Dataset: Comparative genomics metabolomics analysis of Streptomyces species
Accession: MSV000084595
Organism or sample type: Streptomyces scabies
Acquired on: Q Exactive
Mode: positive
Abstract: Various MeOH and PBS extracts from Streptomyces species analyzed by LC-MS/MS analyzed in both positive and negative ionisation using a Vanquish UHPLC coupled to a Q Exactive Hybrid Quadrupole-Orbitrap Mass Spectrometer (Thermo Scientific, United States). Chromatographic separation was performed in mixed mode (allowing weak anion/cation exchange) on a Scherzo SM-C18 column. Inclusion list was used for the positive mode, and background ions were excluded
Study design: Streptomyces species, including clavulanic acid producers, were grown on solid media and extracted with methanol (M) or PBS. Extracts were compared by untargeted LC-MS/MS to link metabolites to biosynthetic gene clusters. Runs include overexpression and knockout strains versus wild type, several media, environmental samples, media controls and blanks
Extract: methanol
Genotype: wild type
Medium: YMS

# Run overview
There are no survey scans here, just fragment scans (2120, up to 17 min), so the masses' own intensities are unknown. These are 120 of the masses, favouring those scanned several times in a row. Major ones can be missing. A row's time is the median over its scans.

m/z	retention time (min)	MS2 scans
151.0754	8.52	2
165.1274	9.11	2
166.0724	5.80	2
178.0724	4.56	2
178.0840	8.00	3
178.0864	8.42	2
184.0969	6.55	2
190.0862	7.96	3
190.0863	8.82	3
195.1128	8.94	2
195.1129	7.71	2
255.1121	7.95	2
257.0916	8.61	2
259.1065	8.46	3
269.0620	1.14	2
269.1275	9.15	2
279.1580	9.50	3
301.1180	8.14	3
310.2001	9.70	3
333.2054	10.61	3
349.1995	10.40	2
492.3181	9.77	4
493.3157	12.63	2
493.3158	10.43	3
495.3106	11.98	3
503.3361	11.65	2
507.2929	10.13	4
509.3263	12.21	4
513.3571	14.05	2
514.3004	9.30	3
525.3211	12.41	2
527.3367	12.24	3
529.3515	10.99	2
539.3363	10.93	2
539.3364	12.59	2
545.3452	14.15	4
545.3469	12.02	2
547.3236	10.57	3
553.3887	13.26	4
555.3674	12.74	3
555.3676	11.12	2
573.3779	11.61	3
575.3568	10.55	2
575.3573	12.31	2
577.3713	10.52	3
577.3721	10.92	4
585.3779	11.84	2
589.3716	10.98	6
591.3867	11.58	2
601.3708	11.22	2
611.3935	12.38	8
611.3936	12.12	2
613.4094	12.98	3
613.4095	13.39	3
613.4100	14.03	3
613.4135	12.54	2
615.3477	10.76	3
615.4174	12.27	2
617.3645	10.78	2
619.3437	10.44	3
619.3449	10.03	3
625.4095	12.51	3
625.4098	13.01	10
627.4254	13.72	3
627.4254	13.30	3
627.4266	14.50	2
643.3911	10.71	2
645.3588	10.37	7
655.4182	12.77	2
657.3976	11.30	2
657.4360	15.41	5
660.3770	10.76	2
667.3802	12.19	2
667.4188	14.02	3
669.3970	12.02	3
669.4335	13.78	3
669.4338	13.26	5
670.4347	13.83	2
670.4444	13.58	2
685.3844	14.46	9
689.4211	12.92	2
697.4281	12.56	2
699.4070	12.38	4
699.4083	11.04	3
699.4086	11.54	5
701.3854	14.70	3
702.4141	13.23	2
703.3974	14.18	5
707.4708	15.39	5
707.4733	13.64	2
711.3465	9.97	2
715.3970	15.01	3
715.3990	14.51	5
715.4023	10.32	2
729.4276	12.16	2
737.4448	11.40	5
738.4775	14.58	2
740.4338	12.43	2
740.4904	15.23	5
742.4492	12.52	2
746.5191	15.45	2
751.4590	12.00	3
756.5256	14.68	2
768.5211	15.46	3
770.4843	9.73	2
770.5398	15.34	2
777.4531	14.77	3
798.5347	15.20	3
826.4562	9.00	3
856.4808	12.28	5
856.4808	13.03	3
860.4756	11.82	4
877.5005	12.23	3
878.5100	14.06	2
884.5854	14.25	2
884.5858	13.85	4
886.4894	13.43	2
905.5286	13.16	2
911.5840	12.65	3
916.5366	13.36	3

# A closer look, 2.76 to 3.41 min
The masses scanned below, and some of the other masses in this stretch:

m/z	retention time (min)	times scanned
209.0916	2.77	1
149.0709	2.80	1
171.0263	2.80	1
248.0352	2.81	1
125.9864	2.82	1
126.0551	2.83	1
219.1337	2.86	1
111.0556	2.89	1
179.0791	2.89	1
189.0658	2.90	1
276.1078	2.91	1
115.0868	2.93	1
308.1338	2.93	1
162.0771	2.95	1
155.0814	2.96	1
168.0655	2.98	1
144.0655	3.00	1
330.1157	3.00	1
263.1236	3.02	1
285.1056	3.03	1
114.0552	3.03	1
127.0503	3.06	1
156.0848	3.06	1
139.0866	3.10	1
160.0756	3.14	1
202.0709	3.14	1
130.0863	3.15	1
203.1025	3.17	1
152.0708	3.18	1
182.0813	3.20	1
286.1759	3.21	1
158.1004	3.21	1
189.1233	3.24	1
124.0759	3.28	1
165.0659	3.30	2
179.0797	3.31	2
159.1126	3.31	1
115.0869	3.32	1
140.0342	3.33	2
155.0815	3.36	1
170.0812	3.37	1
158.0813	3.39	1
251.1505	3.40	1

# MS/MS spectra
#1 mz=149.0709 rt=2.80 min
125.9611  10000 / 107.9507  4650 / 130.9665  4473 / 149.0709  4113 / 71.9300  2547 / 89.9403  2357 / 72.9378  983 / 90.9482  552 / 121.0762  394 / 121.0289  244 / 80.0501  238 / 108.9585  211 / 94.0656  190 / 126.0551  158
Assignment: Composition C8H9N2O+; not identified further. This scan alone may not settle the call. Much of the strong signal is not assigned to this ion.

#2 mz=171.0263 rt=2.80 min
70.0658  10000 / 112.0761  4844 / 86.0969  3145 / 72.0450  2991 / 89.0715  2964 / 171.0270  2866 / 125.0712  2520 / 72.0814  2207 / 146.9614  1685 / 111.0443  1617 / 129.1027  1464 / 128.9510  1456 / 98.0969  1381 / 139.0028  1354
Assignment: No formula scored well. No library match.

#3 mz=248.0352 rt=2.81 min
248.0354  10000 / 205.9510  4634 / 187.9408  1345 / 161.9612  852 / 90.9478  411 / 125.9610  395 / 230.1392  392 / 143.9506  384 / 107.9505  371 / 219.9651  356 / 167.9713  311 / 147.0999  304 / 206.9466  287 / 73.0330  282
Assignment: Likely inorganic or metal-containing ion.

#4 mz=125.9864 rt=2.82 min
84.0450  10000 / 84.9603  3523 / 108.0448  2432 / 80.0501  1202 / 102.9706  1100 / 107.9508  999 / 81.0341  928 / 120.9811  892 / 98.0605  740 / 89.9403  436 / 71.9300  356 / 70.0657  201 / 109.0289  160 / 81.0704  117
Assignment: Likely inorganic or metal-containing ion. This scan alone may not settle the call.

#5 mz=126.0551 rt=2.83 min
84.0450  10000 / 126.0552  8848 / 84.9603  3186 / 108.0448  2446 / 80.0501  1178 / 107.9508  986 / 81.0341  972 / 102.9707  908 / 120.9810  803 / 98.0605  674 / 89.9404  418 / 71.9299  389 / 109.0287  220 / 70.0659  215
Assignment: Composition C6H8NO2+; not identified further.
Peak formulas, by exact mass: 80.0501 C5H6N+ loss of CH2O2; 81.0341 C5H5O+ loss of CH3NO; 84.0450 C4H6NO+ loss of C2H2O; 98.0605 C5H8NO+ loss of CO; 108.0448 C6H6NO+ loss of H2O; 126.0552 C6H8NO2+ precursor

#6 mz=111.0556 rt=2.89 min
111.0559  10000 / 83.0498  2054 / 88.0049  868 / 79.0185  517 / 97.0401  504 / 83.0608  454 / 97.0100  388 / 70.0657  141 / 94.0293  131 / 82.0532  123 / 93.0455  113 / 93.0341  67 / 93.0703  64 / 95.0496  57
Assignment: Likely formula C5H6N2O ([M+H]+, ion C5H7N2O+).

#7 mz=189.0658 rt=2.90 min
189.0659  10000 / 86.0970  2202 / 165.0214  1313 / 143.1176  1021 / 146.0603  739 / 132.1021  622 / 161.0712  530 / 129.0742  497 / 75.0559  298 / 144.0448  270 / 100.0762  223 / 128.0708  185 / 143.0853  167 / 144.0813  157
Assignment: Best ion formula, uncertain: C10H9N2O2+. The call may need more than this one scan.

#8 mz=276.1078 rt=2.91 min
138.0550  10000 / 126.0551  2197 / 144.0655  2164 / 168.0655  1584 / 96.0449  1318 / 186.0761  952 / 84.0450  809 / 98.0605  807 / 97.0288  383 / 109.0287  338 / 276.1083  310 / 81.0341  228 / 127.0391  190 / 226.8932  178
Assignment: Composition C11H18NO7+; not identified further.
Peak formulas, by exact mass: 84.0450 C4H6NO+; 96.0449 C5H6NO+; 98.0605 C5H8NO+; 126.0551 C6H8NO2+; 138.0550 C7H8NO2+; 144.0655 C6H10NO3+; 168.0655 C8H10NO3+; 186.0761 C8H12NO4+ loss of C3H6O3; 276.1083 C11H18NO7+ precursor

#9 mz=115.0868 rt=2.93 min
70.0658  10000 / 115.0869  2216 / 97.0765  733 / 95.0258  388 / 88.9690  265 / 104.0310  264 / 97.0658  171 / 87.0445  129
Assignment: Composition C5H11N2O+; not identified further.
Chance of each structure: 3-aminopiperidin-2-one, NC1CCCNC1=O as [M+H]+: 0.34; Ornithine, NCCCC(N)C(=O)O as [M+H-H2O]+: 0.28; prolinamide, NC(=O)C1CCCN1 as [M+H]+: 0.07; other: 0.31
Peak formulas, by exact mass: 70.0658 C4H8N+ loss of CH3NO; 97.0765 C5H9N2+ loss of H2O; 115.0869 C5H11N2O+ precursor

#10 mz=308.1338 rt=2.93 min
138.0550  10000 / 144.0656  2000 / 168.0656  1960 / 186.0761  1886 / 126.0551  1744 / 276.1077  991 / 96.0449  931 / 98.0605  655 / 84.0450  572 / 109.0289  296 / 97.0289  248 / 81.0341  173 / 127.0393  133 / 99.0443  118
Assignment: Likely formula C12H21NO8 ([M+H]+, ion C12H22NO8+).
Chance of each structure for C12H21NO8 [M+H]+: COC1OC(CO)C(O)C(OC(C)C(=O)O)C1NC(C)=O: 0.47; other: 0.53
Peak formulas, by exact mass: 84.0450 C4H6NO+; 96.0449 C5H6NO+; 98.0605 C5H8NO+; 126.0551 C6H8NO2+; 138.0550 C7H8NO2+; 144.0656 C6H10NO3+; 168.0656 C8H10NO3+; 186.0761 C8H12NO4+; 276.1077 C11H18NO7+ loss of CH4O

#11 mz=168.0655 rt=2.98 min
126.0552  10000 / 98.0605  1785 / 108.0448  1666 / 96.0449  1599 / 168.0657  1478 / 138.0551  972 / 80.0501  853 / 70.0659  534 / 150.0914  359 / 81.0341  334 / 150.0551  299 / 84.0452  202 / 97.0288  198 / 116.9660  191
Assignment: Level 3: related to the [M+H-2H2O]+ ion of N-acetylglucosamine, CC(=O)NC1C(O)OC(CO)C(O)C1O, with -H2O (-18.0106 Da). 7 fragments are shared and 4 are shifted. Ion formula C8H10NO3+. Treat the relationship as a lead only.
Peak formulas, by exact mass: 80.0501 C5H6N+ loss of C3H4O3; 81.0341 C5H5O+ loss of C3H5NO2; 84.0452 C4H6NO+ loss of C4H4O2; 96.0449 C5H6NO+ loss of C3H4O2; 97.0288 C5H5O2+ loss of C3H5NO; 98.0605 C5H8NO+ loss of C3H2O2; 108.0448 C6H6NO+ loss of C2H4O2; 126.0552 C6H8NO2+ loss of C2H2O; 138.0551 C7H8NO2+ loss of CH2O; 150.0551 C8H8NO2+ loss of H2O; 168.0657 C8H10NO3+ precursor

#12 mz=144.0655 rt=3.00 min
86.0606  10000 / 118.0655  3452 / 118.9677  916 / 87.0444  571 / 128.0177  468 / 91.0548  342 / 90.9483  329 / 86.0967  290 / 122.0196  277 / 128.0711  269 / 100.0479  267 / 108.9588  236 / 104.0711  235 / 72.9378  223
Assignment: Composition C6H10NO3+; not identified further.
Peak formulas, by exact mass: 86.0606 C4H8NO+ loss of C2H2O2; 87.0444 C4H7O2+ loss of C2H3NO

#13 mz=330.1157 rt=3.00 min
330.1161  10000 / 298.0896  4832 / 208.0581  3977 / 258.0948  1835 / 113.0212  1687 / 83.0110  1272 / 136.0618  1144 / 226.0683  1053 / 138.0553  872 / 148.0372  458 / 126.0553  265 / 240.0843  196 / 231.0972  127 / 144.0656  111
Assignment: Elutes with scan 10, and together they fit one molecule, C12H21NO8, as [M+H]+ there and [M+Na]+ here. That would make the ion C12H21NNaO8+.
Chance of each structure for C12H21NO8 [M+Na]+: COC1OC(CO)C(O)C(OC(C)C(=O)O)C1NC(C)=O: 0.49; other: 0.51
Peak formulas, by exact mass: 83.0110 C2H4NaO2+; 113.0212 C3H6NaO3+; 126.0553 C6H8NO2+; 138.0553 C7H8NO2+; 148.0372 C6H7NNaO2+; 208.0581 C8H11NNaO4+; 226.0683 C8H13NNaO5+; 240.0843 C9H15NNaO5+ loss of C3H6O3; 258.0948 C9H17NNaO6+ loss of C3H4O2; 298.0896 C11H17NNaO7+ loss of CH4O; 330.1161 C12H21NNaO8+ precursor

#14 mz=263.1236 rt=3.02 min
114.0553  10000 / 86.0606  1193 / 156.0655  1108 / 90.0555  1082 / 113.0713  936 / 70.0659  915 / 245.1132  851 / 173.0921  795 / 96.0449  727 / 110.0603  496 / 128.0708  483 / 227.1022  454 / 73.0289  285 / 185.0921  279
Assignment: Composition C10H19N2O6+; not identified further.
Peak formulas, by exact mass: 70.0659 C4H8N+; 86.0606 C4H8NO+; 90.0555 C3H8NO2+; 96.0449 C5H6NO+; 110.0603 C6H8NO+; 113.0713 C5H9N2O+; 114.0553 C5H8NO2+; 128.0708 C6H10NO2+; 156.0655 C7H10NO3+; 173.0921 C7H13N2O3+ loss of C3H6O3; 227.1022 C10H15N2O4+ loss of 2 H2O; 245.1132 C10H17N2O5+ loss of H2O

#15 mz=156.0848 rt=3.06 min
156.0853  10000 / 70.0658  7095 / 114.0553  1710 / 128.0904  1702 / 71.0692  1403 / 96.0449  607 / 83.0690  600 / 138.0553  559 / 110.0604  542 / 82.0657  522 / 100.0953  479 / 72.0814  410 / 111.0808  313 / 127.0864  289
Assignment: Likely Cyclo-prolylglycine, O=C1NCC(=O)N2CCCC12 or a close isomer (C7H10N2O2, [M+H]+). Class: Carboxylic acids and derivatives. The selected precursor is its M+1 isotope peak.

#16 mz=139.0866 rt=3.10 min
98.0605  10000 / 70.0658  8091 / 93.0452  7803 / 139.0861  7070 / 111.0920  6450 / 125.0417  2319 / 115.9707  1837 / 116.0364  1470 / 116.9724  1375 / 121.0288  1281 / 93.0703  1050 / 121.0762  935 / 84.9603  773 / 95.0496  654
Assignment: Composition C7H11N2O+; not identified further.
Peak formulas, by exact mass: 70.0658 C4H8N+ loss of C3H3NO; 93.0452 C5H5N2+ loss of C2H6O; 98.0605 C5H8NO+ loss of C2H3N; 111.0920 C6H11N2+ loss of CO; 121.0762 C7H9N2+ loss of H2O; 139.0861 C7H11N2O+ precursor

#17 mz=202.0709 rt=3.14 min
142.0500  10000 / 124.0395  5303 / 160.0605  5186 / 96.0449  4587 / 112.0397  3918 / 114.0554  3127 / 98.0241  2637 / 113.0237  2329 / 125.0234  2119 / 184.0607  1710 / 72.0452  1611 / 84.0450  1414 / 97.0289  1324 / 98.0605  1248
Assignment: Composition C8H12NO5+; not identified further.
Chance of each structure: CC(=O)NC1C(=O)OC(CO)C(O)C1O as [M+H-H2O]+: 0.29; CC(=O)NC1=CC(O)C(CO)OC1=O as [M+H]+: 0.12; CC(=O)NC1C2OCC(O2)C2OC12O as [M+H]+: 0.05; other: 0.54
Peak formulas, by exact mass: 72.0452 C3H6NO+; 84.0450 C4H6NO+; 96.0449 C5H6NO+; 97.0289 C5H5O2+; 98.0241 C4H4NO2+; 98.0605 C5H8NO+; 112.0397 C5H6NO2+ loss of C3H6O3; 113.0237 C5H5O3+ loss of C3H7NO2; 114.0554 C5H8NO2+ loss of C3H4O3; 124.0395 C6H6NO2+ loss of C2H6O3; 125.0234 C6H5O3+ loss of C2H7NO2; 142.0500 C6H8NO3+ loss of C2H4O2; 160.0605 C6H10NO4+ loss of C2H2O; 184.0607 C8H10NO4+ loss of H2O

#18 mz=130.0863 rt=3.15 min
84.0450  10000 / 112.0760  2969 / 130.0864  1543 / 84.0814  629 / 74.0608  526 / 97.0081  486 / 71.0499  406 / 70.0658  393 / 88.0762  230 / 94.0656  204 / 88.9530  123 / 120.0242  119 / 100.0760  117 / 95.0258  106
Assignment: Composition C6H12NO2+; not identified further.
Chance of each structure for C6H11NO2 [M+H]+: vigabatrin, C=CC(N)CCC(=O)O: 0.16; 5-hydroxy-3-iminohexan-2-one, CC(=O)C(=N)CC(C)O: 0.05; other: 0.79
Peak formulas, by exact mass: 71.0499 C4H7O+ loss of C2H5NO; 74.0608 C3H8NO+ loss of C3H4O; 84.0450 C4H6NO+ loss of C2H6O; 84.0814 C5H10N+ loss of CH2O2; 112.0760 C6H10NO+ loss of H2O; 130.0864 C6H12NO2+ precursor

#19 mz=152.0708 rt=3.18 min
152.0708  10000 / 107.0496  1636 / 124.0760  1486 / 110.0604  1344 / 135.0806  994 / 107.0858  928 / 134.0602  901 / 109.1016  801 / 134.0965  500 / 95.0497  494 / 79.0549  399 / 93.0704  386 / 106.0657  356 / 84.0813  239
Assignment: Composition C8H10NO2+; not identified further.
Peak formulas, by exact mass: 79.0549 C6H7+ loss of C2H3NO2; 93.0704 C7H9+ loss of CHNO2; 95.0497 C6H7O+ loss of C2H3NO; 106.0657 C7H8N+ loss of CH2O2; 107.0496 C7H7O+ loss of CH3NO; 110.0604 C6H8NO+ loss of C2H2O; 124.0760 C7H10NO+ loss of CO; 134.0602 C8H8NO+ loss of H2O; 152.0708 C8H10NO2+ precursor

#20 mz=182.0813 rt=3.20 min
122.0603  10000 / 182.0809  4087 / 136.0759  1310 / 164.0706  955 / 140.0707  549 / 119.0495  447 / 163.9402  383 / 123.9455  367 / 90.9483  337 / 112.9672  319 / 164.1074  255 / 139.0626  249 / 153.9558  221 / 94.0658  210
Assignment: Likely formula C9H11NO3 ([M+H]+, ion C9H12NO3+).
Peak formulas, by exact mass: 119.0495 C8H7O+ loss of CH5NO2; 122.0603 C7H8NO+ loss of C2H4O2; 136.0759 C8H10NO+ loss of CH2O2; 140.0707 C7H10NO2+ loss of C2H2O; 164.0706 C9H10NO2+ loss of H2O; 182.0809 C9H12NO3+ precursor

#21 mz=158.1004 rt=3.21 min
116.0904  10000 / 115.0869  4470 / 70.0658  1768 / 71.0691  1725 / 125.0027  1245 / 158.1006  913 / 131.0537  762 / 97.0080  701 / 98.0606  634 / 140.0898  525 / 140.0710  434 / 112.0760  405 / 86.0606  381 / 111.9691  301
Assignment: Composition C7H13N2O2+; not identified further. The selected precursor is its M+1 isotope peak.

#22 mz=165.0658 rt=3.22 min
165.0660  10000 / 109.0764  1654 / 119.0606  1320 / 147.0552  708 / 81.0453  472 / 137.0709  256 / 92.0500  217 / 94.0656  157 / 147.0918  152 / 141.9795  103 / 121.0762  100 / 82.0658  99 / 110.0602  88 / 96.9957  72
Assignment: Composition C8H9N2O2+; not identified further.
Peak formulas, by exact mass: 81.0453 C4H5N2+ loss of C4H4O2; 82.0658 C5H8N+ loss of C3HNO2; 92.0500 C6H6N+ loss of C2H3NO2; 94.0656 C6H8N+ loss of C2HNO2; 109.0764 C6H9N2+ loss of C2O2; 110.0602 C6H8NO+ loss of C2HNO; 119.0606 C7H7N2+ loss of CH2O2; 121.0762 C7H9N2+ loss of CO2; 137.0709 C7H9N2O+ loss of CO; 147.0552 C8H7N2O+ loss of H2O; 165.0660 C8H9N2O2+ precursor

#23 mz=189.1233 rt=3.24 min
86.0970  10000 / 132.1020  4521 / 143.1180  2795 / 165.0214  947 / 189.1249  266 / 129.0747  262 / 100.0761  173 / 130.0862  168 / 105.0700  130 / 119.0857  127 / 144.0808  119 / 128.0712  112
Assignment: Likely formula C8H16N2O3 ([M+H]+, ion C8H17N2O3+).
Chance of each structure for C8H16N2O3 [M+H]+: Gly-Ile, CCC(C)C(NC(=O)CN)C(=O)O: 0.15; Gly-Leu, CC(C)CC(NC(=O)CN)C(=O)O: 0.12; other: 0.73
Peak formulas, by exact mass: 86.0970 C5H12N+; 132.1020 C6H14NO2+ loss of C2H3NO; 143.1180 C7H15N2O+ loss of CH2O2; 189.1249 C8H17N2O3+ precursor

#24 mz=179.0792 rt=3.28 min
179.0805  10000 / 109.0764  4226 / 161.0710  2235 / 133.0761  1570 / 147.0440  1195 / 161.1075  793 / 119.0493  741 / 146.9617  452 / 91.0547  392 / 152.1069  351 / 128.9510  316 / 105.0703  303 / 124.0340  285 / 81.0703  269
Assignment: Composition C7H12N2NaO2+; not identified further. This ion alone may not settle the call.

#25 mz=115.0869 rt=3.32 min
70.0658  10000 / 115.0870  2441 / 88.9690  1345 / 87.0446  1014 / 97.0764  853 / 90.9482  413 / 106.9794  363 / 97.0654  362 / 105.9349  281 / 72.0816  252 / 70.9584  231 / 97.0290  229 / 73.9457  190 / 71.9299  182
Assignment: Composition C5H11N2O+; not identified further. Possibly formed in the source.
Peak formulas, by exact mass: 70.0658 C4H8N+ loss of CH3NO; 97.0764 C5H9N2+ loss of H2O; 115.0870 C5H11N2O+ precursor

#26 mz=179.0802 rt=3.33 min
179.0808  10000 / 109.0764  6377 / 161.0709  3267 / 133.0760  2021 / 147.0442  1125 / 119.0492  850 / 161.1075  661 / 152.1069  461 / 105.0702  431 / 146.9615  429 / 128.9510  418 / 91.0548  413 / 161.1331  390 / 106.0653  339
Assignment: Precursor loses H2O to 161.0709, CH2O2 to 133.0760. Small ions: 161.0709 C9H9N2O+, 133.0760 C8H9N2+, 109.0764 C6H9N2+, 106.0653 C7H8N+, 105.0702 C8H9+, 91.0548 C7H7+. No formula scored well. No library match.

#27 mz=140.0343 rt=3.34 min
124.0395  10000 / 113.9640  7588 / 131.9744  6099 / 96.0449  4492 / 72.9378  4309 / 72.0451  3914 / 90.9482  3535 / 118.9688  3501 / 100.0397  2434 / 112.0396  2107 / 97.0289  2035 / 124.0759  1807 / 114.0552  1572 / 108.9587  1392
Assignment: Best ion formula, uncertain: C6H6NO3+. This scan alone may not settle the call. Much of the strong signal is not assigned to this ion.

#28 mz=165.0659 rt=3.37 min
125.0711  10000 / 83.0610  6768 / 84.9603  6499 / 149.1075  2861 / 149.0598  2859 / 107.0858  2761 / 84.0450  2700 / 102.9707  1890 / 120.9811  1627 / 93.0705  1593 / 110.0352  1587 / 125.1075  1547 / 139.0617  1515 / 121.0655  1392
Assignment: Best ion formula, uncertain: C8H9N2O2+.

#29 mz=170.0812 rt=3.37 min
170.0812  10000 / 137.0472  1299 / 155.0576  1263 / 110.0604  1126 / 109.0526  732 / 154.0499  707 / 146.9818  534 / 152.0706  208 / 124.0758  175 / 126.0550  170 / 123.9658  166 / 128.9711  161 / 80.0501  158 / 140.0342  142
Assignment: Likely formula C8H11NO3 ([M+H]+, ion C8H12NO3+).
Peak formulas, by exact mass: 80.0501 C5H6N+ loss of C3H6O3; 109.0526 C6H7NO+•; 110.0604 C6H8NO+ loss of C2H4O2; 124.0758 C7H10NO+ loss of CH2O2; 126.0550 C6H8NO2+ loss of C2H4O; 137.0472 C7H7NO2+•; 140.0342 C6H6NO3+ loss of C2H6; 152.0706 C8H10NO2+ loss of H2O; 154.0499 C7H8NO3+ loss of CH4; 155.0576 C7H9NO3+•; 170.0812 C8H12NO3+ precursor

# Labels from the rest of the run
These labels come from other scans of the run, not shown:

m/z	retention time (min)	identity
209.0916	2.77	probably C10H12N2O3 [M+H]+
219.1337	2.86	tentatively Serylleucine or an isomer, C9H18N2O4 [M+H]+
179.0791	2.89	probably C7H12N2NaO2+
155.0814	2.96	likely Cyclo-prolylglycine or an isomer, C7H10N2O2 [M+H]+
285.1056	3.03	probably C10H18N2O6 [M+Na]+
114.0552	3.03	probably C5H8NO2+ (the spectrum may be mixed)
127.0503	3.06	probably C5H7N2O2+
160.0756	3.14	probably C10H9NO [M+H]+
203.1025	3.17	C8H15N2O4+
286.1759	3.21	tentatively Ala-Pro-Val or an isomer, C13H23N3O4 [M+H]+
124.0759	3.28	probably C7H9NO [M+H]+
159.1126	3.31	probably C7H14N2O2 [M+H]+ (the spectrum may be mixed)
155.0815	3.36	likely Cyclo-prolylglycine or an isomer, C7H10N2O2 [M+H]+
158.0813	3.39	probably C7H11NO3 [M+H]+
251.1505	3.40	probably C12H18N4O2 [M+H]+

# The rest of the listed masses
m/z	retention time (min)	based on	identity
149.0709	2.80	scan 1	probably C8H9N2O+ (the spectrum may be mixed)
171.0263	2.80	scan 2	unassigned
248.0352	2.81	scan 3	probably an inorganic or metal-containing ion
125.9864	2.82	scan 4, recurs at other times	probably an inorganic or metal-containing ion (perhaps background, or a peak's tail)
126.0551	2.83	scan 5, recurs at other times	C6H8NO2+ (perhaps background, or a peak's tail)
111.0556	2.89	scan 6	probably C5H6N2O [M+H]+
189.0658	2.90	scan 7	tentatively C10H9N2O2+
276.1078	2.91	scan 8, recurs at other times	C11H18NO7+ (perhaps background, or a peak's tail)
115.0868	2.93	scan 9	C5H11N2O+
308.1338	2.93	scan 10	probably C12H21NO8 [M+H]+
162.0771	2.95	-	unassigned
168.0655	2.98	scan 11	C8H10NO3+
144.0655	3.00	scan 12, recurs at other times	C6H10NO3+ (perhaps background, or a peak's tail)
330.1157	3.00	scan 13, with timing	probably [M+Na]+ of the molecule that gives 308.1338 (C12H21NO8)
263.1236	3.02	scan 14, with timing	probably [M+H]+ of the molecule that gives 285.1056 (C10H18N2O6)
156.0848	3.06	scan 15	perhaps an isotope peak of C7H11N2O2+
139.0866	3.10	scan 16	C7H11N2O+
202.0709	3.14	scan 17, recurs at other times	C8H12NO5+ (perhaps background, or a peak's tail)
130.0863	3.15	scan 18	C6H12NO2+
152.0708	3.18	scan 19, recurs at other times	C8H10NO2+ (perhaps background, or a peak's tail)
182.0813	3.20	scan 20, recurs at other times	probably C9H11NO3 [M+H]+ (perhaps background, or a peak's tail)
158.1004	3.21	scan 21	perhaps an isotope peak of C7H13N2O2+
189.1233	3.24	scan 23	probably C8H16N2O3 [M+H]+
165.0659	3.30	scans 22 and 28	C8H9N2O2+
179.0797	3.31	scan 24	probably C7H12N2NaO2+
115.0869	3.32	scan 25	probably C5H11N2O+
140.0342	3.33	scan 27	tentatively C6H6NO3+ (the spectrum may be mixed)
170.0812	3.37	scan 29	probably C8H11NO3 [M+H]+

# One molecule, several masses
- At 2.93 min, 2 masses probably come from one molecule, C12H21NO8: 308.1338 [M+H]+ and 330.1157 [M+Na]+.
- At 3.03 min, 2 masses probably come from one molecule, C10H18N2O6: 285.1056 [M+Na]+ and 263.1236 [M+H]+.